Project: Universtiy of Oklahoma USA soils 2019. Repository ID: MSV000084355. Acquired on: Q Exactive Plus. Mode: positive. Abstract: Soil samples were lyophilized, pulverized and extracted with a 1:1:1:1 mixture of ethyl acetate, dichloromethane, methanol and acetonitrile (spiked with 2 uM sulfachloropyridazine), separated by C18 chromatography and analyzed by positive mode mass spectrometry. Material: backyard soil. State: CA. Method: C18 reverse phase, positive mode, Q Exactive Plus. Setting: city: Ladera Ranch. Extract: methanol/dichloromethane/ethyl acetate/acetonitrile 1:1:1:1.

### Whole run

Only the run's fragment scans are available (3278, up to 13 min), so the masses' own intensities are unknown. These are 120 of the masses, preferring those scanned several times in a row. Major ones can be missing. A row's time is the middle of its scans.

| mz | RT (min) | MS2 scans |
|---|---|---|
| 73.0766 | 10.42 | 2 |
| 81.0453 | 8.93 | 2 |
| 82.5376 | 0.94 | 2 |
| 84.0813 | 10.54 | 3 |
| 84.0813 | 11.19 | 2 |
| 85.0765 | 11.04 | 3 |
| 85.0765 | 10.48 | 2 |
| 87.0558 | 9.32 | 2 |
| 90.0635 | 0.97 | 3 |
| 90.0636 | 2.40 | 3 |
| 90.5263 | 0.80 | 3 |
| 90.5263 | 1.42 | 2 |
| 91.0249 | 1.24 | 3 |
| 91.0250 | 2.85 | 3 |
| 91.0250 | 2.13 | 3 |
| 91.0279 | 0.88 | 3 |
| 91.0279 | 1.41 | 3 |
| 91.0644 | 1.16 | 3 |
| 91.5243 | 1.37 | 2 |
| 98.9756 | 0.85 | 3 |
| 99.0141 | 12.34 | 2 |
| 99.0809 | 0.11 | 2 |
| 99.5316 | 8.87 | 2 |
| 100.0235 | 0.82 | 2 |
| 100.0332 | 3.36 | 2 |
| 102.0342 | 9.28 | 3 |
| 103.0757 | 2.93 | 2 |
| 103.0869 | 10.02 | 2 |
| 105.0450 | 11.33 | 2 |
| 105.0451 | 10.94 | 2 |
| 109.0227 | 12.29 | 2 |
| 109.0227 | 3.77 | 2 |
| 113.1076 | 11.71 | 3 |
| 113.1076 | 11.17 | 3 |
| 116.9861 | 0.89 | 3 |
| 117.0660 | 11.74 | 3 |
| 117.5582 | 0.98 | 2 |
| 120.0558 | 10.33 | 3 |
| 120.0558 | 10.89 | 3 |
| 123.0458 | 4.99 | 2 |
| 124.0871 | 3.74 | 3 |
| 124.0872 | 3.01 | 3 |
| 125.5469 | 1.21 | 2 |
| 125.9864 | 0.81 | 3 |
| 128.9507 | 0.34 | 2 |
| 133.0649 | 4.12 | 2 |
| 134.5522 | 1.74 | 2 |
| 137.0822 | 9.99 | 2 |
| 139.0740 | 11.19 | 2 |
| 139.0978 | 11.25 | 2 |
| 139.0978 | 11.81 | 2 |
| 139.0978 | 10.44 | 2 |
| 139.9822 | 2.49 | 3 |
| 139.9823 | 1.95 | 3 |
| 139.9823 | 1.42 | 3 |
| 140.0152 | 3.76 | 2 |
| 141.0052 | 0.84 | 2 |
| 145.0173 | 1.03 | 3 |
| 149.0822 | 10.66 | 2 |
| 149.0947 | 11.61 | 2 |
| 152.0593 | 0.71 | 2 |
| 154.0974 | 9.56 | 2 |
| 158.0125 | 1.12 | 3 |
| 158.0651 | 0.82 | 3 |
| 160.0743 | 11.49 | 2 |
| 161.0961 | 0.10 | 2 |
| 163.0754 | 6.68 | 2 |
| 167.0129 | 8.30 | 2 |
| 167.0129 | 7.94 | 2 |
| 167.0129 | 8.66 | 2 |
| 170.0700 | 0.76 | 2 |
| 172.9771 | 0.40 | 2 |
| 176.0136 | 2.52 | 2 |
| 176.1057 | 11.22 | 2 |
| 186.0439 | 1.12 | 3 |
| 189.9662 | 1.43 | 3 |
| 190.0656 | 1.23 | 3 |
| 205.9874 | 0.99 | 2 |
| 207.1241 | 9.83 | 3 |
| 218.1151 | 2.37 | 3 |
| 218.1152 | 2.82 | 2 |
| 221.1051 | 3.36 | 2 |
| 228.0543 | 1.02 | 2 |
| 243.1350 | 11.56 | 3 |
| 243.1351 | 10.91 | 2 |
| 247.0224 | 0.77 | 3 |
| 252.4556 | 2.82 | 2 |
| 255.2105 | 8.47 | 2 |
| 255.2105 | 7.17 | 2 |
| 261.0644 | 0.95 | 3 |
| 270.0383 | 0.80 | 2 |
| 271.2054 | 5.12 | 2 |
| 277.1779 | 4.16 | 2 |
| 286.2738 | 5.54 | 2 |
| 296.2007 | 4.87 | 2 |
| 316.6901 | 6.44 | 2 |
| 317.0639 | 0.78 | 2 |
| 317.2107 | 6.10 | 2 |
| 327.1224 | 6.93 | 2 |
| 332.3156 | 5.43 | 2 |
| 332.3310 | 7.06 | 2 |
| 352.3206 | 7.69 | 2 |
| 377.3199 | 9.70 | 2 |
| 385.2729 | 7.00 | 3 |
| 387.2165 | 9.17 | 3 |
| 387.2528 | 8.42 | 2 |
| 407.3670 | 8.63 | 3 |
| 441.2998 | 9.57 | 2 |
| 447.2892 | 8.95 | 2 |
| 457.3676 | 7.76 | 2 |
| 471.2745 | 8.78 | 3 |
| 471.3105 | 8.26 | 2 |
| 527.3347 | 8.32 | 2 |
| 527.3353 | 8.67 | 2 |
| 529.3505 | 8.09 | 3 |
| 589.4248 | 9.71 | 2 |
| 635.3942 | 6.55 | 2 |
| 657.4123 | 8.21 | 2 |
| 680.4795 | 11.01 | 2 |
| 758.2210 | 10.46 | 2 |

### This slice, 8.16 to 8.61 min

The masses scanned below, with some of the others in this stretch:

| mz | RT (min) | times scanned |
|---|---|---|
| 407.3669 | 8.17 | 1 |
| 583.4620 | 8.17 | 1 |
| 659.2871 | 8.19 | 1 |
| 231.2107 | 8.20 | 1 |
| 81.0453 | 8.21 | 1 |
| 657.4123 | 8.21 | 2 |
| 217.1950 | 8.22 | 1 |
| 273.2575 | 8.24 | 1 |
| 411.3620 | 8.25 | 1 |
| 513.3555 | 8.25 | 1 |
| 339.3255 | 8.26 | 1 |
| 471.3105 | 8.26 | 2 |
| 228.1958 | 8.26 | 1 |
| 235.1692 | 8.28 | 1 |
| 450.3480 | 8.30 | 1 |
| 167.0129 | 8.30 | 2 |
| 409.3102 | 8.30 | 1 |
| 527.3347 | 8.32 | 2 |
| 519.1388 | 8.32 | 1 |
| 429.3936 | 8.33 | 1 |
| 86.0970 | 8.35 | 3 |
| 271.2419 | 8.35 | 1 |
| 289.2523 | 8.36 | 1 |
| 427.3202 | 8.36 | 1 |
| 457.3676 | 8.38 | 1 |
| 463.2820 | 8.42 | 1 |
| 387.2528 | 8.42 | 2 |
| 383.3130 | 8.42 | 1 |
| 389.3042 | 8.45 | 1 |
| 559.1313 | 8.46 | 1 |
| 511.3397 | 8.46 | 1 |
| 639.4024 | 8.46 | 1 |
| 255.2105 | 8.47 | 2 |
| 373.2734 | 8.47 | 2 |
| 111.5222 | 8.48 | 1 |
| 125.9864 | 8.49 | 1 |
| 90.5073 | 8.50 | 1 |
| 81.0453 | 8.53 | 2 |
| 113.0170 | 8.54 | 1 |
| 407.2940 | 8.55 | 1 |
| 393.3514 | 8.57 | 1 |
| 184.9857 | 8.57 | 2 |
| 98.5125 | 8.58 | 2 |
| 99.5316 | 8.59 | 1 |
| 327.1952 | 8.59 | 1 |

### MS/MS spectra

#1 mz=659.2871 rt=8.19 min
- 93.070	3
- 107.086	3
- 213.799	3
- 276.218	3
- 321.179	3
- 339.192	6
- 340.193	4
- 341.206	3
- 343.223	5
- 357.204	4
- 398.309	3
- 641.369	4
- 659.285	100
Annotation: Tentative composition C33H50NaO8P2+. Another ion of the same compound would help confirm this.

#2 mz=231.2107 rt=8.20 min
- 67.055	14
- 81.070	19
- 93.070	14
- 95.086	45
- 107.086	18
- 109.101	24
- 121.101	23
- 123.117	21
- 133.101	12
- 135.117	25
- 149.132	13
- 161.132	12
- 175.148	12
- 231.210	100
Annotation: Ion formula C17H27+; adduct and structure open.
Candidates for C17H28O [M+H-H2O]+, with the chance of each: OC1(C2CCC3CCCCC3C2)C2CCCCC21 (11%); 8-(cyclohepten-1-yl)spiro[4.5]decan-8-ol, OC1(C2=CCCCCC2)CCC2(CCCC2)CC1 (5%); di(cycloocten-1-yl)methanol, OC(C1=CCCCCCC1)C1=CCCCCCC1 (4%); other (80%)
Peaks: 67.055 C5H7+; 81.070 C6H9+; 93.070 C7H9+; 95.086 C7H11+; 107.086 C8H11+; 109.101 C8H13+; 121.101 C9H13+; 123.117 C9H15+; 133.101 C10H13+ loss of C7H14; 135.117 C10H15+ loss of C7H12; 149.132 C11H17+ loss of C6H10; 161.132 C12H17+ loss of C5H10; 175.148 C13H19+ loss of C4H8; 231.210 C17H27+ precursor

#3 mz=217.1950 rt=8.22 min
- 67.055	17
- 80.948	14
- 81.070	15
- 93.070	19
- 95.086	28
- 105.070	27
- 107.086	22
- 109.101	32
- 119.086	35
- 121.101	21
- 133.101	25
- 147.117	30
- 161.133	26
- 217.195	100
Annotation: Ion formula C16H25+; adduct and structure open.
Peaks: 67.055 C5H7+; 81.070 C6H9+; 93.070 C7H9+; 95.086 C7H11+; 105.070 C8H9+; 107.086 C8H11+; 109.101 C8H13+; 119.086 C9H11+ loss of C7H14; 121.101 C9H13+ loss of C7H12; 133.101 C10H13+ loss of C6H12; 147.117 C11H15+ loss of C5H10; 161.133 C12H17+ loss of C4H8; 217.195 C16H25+ precursor

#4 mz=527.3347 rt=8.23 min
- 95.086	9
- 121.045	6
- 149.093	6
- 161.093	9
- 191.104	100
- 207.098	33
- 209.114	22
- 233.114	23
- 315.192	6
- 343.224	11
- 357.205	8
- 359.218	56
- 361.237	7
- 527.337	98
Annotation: C30H48NaO6+; most likely C30H48O6 as [M+Na]+. No structure assigned. Likely class: Prenol lipids.
Peaks: 95.086 C7H11+; 149.093 C8H14NaO+; 161.093 C9H14NaO+; 191.104 C10H16NaO2+; 207.098 C10H16NaO3+; 209.114 C10H18NaO3+; 343.224 C20H32NaO3+; 357.205 C20H30NaO4+; 361.237 C22H33O4+; 527.337 C30H48NaO6+ precursor

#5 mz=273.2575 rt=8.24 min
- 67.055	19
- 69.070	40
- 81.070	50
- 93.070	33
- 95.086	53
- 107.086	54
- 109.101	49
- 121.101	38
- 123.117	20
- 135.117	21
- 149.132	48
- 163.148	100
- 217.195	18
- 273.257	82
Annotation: Ion formula C20H33+; adduct and structure open.
Peaks: 67.055 C5H7+; 69.070 C5H9+; 81.070 C6H9+; 93.070 C7H9+; 95.086 C7H11+; 107.086 C8H11+; 109.101 C8H13+; 121.101 C9H13+; 123.117 C9H15+; 135.117 C10H15+; 149.132 C11H17+; 163.148 C12H19+; 217.195 C16H25+ loss of C4H8; 273.257 C20H33+ precursor

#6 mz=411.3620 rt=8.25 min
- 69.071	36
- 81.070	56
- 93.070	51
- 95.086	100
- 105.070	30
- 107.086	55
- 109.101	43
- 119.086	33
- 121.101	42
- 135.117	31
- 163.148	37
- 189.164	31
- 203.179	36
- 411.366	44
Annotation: Ion formula C29H47O+; adduct and structure open.
Peaks: 69.071 C5H9+; 81.070 C6H9+; 93.070 C7H9+; 95.086 C7H11+; 105.070 C8H9+; 107.086 C8H11+; 109.101 C8H13+; 119.086 C9H11+; 121.101 C9H13+; 135.117 C10H15+; 163.148 C12H19+; 189.164 C14H21+; 203.179 C15H23+; 411.366 C29H47O+ precursor

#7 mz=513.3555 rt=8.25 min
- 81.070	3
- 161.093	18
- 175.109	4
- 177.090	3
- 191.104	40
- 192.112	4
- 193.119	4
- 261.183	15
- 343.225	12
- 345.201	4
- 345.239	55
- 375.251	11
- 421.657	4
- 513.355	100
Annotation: C30H50NaO5+; most likely C30H50O5 as [M+Na]+. No structure assigned. Likely class: Prenol lipids.
Peaks: 81.070 C6H9+; 161.093 C9H14NaO+; 175.109 C10H16NaO+; 177.090 C9H14NaO2+; 191.104 C10H16NaO2+; 193.119 C10H18NaO2+; 261.183 C15H26NaO2+; 343.225 C20H32NaO3+; 345.239 C20H34NaO3+; 375.251 C21H36NaO4+; 513.355 C30H50NaO5+ precursor

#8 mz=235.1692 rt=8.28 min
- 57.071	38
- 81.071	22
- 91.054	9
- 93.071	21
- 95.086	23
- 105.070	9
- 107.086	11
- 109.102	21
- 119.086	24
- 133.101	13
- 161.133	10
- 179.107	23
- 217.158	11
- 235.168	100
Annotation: Ion formula C15H23O2+; adduct and structure open. A better scan would help confirm this.
Peaks: 57.071 C4H9+; 81.071 C6H9+; 91.054 C7H7+; 93.071 C7H9+; 95.086 C7H11+; 105.070 C8H9+; 107.086 C8H11+; 109.102 C8H13+; 119.086 C9H11+; 133.101 C10H13+; 161.133 C12H17+ loss of C3H6O2; 179.107 C11H15O2+ loss of C4H8; 217.158 C15H21O+ loss of H2O; 235.168 C15H23O2+ precursor

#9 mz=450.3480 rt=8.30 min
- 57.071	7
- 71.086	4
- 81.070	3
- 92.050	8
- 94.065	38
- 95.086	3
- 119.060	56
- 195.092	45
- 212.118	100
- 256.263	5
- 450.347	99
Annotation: C29H44N3O+; most likely C29H43N3O as [M+H]+. No structure assigned. Likely class: Benzene and substituted derivatives.
Candidates for C29H43N3O [M+H]+, with the chance of each: CCCCCCCCCCCCCCCC(=O)NC(=Nc1ccccc1)Nc1ccccc1 (in silico) (22%); other (78%)
Peaks: 57.071 C4H9+; 92.050 C6H6N+; 94.065 C6H8N+; 119.060 C7H7N2+; 195.092 C13H11N2+; 212.118 C13H14N3+; 256.263 C16H34NO+; 450.347 C29H44N3O+ precursor

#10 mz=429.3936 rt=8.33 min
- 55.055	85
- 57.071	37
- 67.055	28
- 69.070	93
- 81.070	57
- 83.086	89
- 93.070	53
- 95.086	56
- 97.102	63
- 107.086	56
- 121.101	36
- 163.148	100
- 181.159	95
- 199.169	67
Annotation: C26H53O4+; most likely C26H52O4 as [M+H]+. No structure assigned. Likely class: Fatty Acyls.
Peaks: 55.055 C4H7+; 57.071 C4H9+; 67.055 C5H7+; 69.070 C5H9+; 81.070 C6H9+; 83.086 C6H11+; 93.070 C7H9+; 95.086 C7H11+; 97.102 C7H13+; 107.086 C8H11+; 121.101 C9H13+; 163.148 C12H19+; 181.159 C12H21O+; 199.169 C12H23O2+

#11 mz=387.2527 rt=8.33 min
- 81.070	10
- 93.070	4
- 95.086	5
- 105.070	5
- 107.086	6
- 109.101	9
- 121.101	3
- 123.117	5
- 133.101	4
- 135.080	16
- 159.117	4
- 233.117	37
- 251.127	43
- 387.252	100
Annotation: Ion formula C24H35O4+; adduct and structure open.
Peaks: 81.070 C6H9+; 93.070 C7H9+; 95.086 C7H11+; 105.070 C8H9+; 107.086 C8H11+; 109.101 C8H13+; 121.101 C9H13+; 123.117 C9H15+; 133.101 C10H13+; 135.080 C9H11O+; 159.117 C12H15+; 233.117 C14H17O3+; 251.127 C14H19O4+; 387.252 C24H35O4+ precursor

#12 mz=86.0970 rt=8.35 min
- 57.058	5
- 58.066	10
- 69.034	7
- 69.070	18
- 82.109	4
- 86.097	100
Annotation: C5H12N+; most likely C5H11N as [M+H]+. No structure assigned.
Candidates for C5H11N [M+H]+, with the chance of each: Piperidine, C1CCNCC1 (40%); 3-methylbutan-1-imine, CC(C)CC=N (10%); 2-methylbutan-1-imine, CCC(C)C=N (4%); other (46%)
Peaks: 58.066 C3H8N+ loss of C2H4; 69.070 C5H9+ loss of NH3; 86.097 C5H12N+ precursor

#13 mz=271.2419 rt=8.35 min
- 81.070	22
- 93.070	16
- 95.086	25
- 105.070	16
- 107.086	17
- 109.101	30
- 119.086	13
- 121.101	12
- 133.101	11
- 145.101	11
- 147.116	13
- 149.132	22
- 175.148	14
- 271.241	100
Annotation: Ion formula C20H31+; adduct and structure open.
Peaks: 81.070 C6H9+; 93.070 C7H9+; 95.086 C7H11+; 105.070 C8H9+; 107.086 C8H11+; 109.101 C8H13+; 119.086 C9H11+; 121.101 C9H13+; 133.101 C10H13+; 145.101 C11H13+; 147.116 C11H15+; 149.132 C11H17+; 175.148 C13H19+ loss of C7H12; 271.241 C20H31+ precursor

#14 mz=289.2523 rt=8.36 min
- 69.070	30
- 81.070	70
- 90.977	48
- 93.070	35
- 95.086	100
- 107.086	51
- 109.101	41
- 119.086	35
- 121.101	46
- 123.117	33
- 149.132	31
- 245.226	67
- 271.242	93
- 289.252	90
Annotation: Ion formula C20H33O+; adduct and structure open.
Peaks: 69.070 C5H9+; 81.070 C6H9+; 93.070 C7H9+; 95.086 C7H11+; 107.086 C8H11+; 109.101 C8H13+; 119.086 C9H11+; 121.101 C9H13+; 123.117 C9H15+; 149.132 C11H17+; 245.226 C18H29+ loss of C2H4O; 271.242 C20H31+ loss of H2O; 289.252 C20H33O+ precursor

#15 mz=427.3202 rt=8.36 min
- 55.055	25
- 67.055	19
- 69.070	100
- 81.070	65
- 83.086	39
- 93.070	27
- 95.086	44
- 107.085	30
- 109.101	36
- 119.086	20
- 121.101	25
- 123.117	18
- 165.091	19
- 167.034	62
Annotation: Ion formula C28H43O3+; adduct and structure open.
Peaks: 55.055 C4H7+; 67.055 C5H7+; 69.070 C5H9+; 81.070 C6H9+; 83.086 C6H11+; 93.070 C7H9+; 95.086 C7H11+; 107.085 C8H11+; 109.101 C8H13+; 119.086 C9H11+; 121.101 C9H13+; 123.117 C9H15+; 165.091 C10H13O2+

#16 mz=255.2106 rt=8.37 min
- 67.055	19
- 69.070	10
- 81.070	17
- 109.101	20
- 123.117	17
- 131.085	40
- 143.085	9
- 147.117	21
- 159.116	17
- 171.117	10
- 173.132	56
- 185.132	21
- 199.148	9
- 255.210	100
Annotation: Ion formula C19H27+; adduct and structure open.
Candidates for C19H28O [M+H-H2O]+, with the chance of each: CC(C)c1ccc2c(c1)C(O)C1C(C)(C)CCCC21C (8%); 18-Norabieta-8,11,13-trien-4-ol, CC(C)c1ccc2c(c1)CCC1C(C)(O)CCCC21C (4%); other (88%)
Peaks: 67.055 C5H7+; 69.070 C5H9+; 81.070 C6H9+; 109.101 C8H13+; 123.117 C9H15+; 131.085 C10H11+; 143.085 C11H11+; 147.117 C11H15+; 159.116 C12H15+ loss of C7H12; 171.117 C13H15+ loss of C6H12; 173.132 C13H17+ loss of C6H10; 185.132 C14H17+ loss of C5H10; 199.148 C15H19+ loss of C4H8; 255.210 C19H27+ precursor

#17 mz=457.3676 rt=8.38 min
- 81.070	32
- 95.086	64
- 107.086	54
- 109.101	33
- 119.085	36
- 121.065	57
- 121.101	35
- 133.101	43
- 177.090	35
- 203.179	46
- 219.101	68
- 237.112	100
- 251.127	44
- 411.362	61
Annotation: Ion formula C30H49O3+; adduct and structure open. Likely class: Prenol lipids.
Peaks: 81.070 C6H9+; 95.086 C7H11+; 107.086 C8H11+; 109.101 C8H13+; 119.085 C9H11+; 121.065 C8H9O+; 121.101 C9H13+; 133.101 C10H13+; 177.090 C11H13O2+; 203.179 C15H23+; 219.101 C13H15O3+; 411.362 C29H47O+ loss of CH2O2

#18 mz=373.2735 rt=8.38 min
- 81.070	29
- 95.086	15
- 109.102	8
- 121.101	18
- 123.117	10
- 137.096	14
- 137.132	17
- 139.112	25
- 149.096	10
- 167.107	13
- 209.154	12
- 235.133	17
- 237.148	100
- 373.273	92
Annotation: C24H37O3+; most likely C24H36O3 as [M+H]+. No structure assigned.
Peaks: 81.070 C6H9+; 95.086 C7H11+; 109.102 C8H13+; 121.101 C9H13+; 123.117 C9H15+; 137.096 C9H13O+; 137.132 C10H17+; 139.112 C9H15O+; 149.096 C10H13O+; 167.107 C10H15O2+; 209.154 C13H21O2+; 235.133 C14H19O3+; 237.148 C14H21O3+; 373.273 C24H37O3+ precursor

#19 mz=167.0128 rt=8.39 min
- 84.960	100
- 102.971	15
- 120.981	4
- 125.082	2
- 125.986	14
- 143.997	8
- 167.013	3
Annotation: Reads as inorganic or metal-containing ion.

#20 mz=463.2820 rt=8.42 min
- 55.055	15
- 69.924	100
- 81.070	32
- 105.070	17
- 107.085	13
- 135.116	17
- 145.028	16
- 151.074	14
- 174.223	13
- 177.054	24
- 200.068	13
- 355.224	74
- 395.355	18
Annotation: Low-mass fragments fit 105.070 C8H9+, 81.070 C6H9+. No formula scored well. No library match.

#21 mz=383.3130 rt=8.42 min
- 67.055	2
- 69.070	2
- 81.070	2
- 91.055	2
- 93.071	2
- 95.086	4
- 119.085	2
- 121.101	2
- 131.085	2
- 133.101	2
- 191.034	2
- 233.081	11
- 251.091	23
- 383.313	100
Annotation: Low-mass fragments fit 133.101 C10H13+, 131.085 C10H11+, 121.101 C9H13+, 119.085 C9H11+, 95.086 C7H11+, 93.071 C7H9+, 91.055 C7H7+, 81.070 C6H9+, 69.070 C5H9+, 67.055 C5H7+. No formula scored well. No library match.

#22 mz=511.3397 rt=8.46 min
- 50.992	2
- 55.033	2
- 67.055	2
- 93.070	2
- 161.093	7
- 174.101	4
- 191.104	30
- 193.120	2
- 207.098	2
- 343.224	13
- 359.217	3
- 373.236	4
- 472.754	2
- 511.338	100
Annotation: C30H48NaO5+; most likely C30H48O5 as [M+Na]+. No structure assigned. Likely class: Prenol lipids.
Peaks: 67.055 C5H7+; 93.070 C7H9+; 161.093 C9H14NaO+; 191.104 C10H16NaO2+; 193.120 C10H18NaO2+; 343.224 C20H32NaO3+; 373.236 C21H34NaO4+; 511.338 C30H48NaO5+ precursor

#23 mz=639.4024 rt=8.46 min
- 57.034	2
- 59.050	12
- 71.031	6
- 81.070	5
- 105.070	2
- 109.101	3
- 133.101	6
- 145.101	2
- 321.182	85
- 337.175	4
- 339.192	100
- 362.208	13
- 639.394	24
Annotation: Tentative composition C40H56NaO5+. Another ion of the same compound would help confirm this.
Peaks: 59.050 C3H7O+; 81.070 C6H9+; 133.101 C10H13+; 321.182 C20H26NaO2+; 339.192 C20H28NaO3+

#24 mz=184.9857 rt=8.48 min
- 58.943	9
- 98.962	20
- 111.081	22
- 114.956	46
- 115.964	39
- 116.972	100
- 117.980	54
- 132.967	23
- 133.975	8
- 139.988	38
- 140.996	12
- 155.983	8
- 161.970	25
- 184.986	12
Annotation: Reads as inorganic or metal-containing ion.

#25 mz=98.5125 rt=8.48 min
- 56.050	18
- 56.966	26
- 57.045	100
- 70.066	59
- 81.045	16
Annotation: No formula scored well. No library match.

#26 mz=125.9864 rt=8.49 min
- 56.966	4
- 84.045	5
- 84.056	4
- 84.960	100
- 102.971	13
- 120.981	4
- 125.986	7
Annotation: Likely calcium adduct ion: CaC3H4NO2+.

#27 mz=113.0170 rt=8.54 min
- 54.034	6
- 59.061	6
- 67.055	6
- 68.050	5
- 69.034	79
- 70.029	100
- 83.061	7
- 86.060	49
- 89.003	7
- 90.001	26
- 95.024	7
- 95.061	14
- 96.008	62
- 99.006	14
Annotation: Low-mass fragments fit 54.034 C3H4N+. No formula scored well. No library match.

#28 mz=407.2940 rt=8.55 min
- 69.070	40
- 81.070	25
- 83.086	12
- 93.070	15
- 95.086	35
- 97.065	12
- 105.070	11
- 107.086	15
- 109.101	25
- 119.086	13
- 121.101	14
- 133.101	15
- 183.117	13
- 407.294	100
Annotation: Tentative composition C28H39O2+.
Peaks: 69.070 C5H9+; 81.070 C6H9+; 83.086 C6H11+; 93.070 C7H9+; 95.086 C7H11+; 97.065 C6H9O+; 105.070 C8H9+; 107.086 C8H11+; 109.101 C8H13+; 119.086 C9H11+; 121.101 C9H13+; 133.101 C10H13+; 183.117 C14H15+; 407.294 C28H39O2+ precursor

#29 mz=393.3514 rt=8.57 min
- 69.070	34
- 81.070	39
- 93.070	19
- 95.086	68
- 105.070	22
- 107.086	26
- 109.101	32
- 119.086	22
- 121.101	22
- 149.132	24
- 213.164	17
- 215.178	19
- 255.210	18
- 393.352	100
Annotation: Tentative composition C29H45+.
Peaks: 69.070 C5H9+; 81.070 C6H9+; 93.070 C7H9+; 95.086 C7H11+; 105.070 C8H9+; 107.086 C8H11+; 109.101 C8H13+; 119.086 C9H11+; 121.101 C9H13+; 149.132 C11H17+; 213.164 C16H21+; 393.352 C29H45+ precursor

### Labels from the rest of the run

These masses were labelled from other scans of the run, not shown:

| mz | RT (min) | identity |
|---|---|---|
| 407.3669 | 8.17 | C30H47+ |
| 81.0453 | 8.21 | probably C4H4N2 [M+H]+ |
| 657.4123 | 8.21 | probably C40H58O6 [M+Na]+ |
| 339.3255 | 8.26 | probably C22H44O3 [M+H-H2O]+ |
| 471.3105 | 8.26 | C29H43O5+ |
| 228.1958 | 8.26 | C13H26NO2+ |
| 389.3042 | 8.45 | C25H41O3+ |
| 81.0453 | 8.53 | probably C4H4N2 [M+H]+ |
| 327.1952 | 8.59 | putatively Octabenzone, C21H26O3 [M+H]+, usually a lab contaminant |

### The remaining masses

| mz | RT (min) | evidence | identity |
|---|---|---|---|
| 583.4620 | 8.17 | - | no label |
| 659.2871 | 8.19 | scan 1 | tentatively C33H50NaO8P2+ |
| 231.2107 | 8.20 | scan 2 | C17H27+ |
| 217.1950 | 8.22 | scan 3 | C16H25+ |
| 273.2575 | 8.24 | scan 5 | C20H33+ |
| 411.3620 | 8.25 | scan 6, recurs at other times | C29H47O+ (perhaps background, or a peak's tail) |
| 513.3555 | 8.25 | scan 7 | probably C30H50O5 [M+Na]+ |
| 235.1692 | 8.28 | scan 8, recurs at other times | probably C15H23O2+ (perhaps background, or a peak's tail) |
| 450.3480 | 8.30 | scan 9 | probably C29H43N3O [M+H]+ |
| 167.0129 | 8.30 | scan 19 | probably an inorganic or metal-containing ion |
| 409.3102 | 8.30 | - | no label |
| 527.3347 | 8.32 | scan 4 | probably C30H48O6 [M+Na]+ |
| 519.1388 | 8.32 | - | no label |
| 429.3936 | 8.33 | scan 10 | probably C26H52O4 [M+H]+ |
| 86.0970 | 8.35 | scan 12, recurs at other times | probably C5H11N [M+H]+ (perhaps background, or a peak's tail) |
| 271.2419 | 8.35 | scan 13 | C20H31+ |
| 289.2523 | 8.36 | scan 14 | C20H33O+ |
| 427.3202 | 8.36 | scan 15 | C28H43O3+ |
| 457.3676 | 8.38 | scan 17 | C30H49O3+ |
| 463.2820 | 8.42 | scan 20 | no label |
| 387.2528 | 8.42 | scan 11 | C24H35O4+ |
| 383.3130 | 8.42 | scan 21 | no label |
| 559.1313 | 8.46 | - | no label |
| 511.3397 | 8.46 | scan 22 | probably C30H48O5 [M+Na]+ |
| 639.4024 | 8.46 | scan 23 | tentatively C40H56NaO5+ |
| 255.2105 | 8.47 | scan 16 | C19H27+ |
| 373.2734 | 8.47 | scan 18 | probably C24H36O3 [M+H]+ |
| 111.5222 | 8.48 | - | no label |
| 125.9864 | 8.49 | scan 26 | probably a calcium adduct ion |
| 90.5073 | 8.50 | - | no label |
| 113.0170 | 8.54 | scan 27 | no label |
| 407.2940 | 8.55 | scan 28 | tentatively C28H39O2+ |
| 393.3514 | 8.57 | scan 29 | tentatively C29H45+ |
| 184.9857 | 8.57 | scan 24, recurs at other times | probably an inorganic or metal-containing ion (perhaps background, or a peak's tail) |
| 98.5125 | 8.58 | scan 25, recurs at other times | no label (perhaps background, or a peak's tail) |
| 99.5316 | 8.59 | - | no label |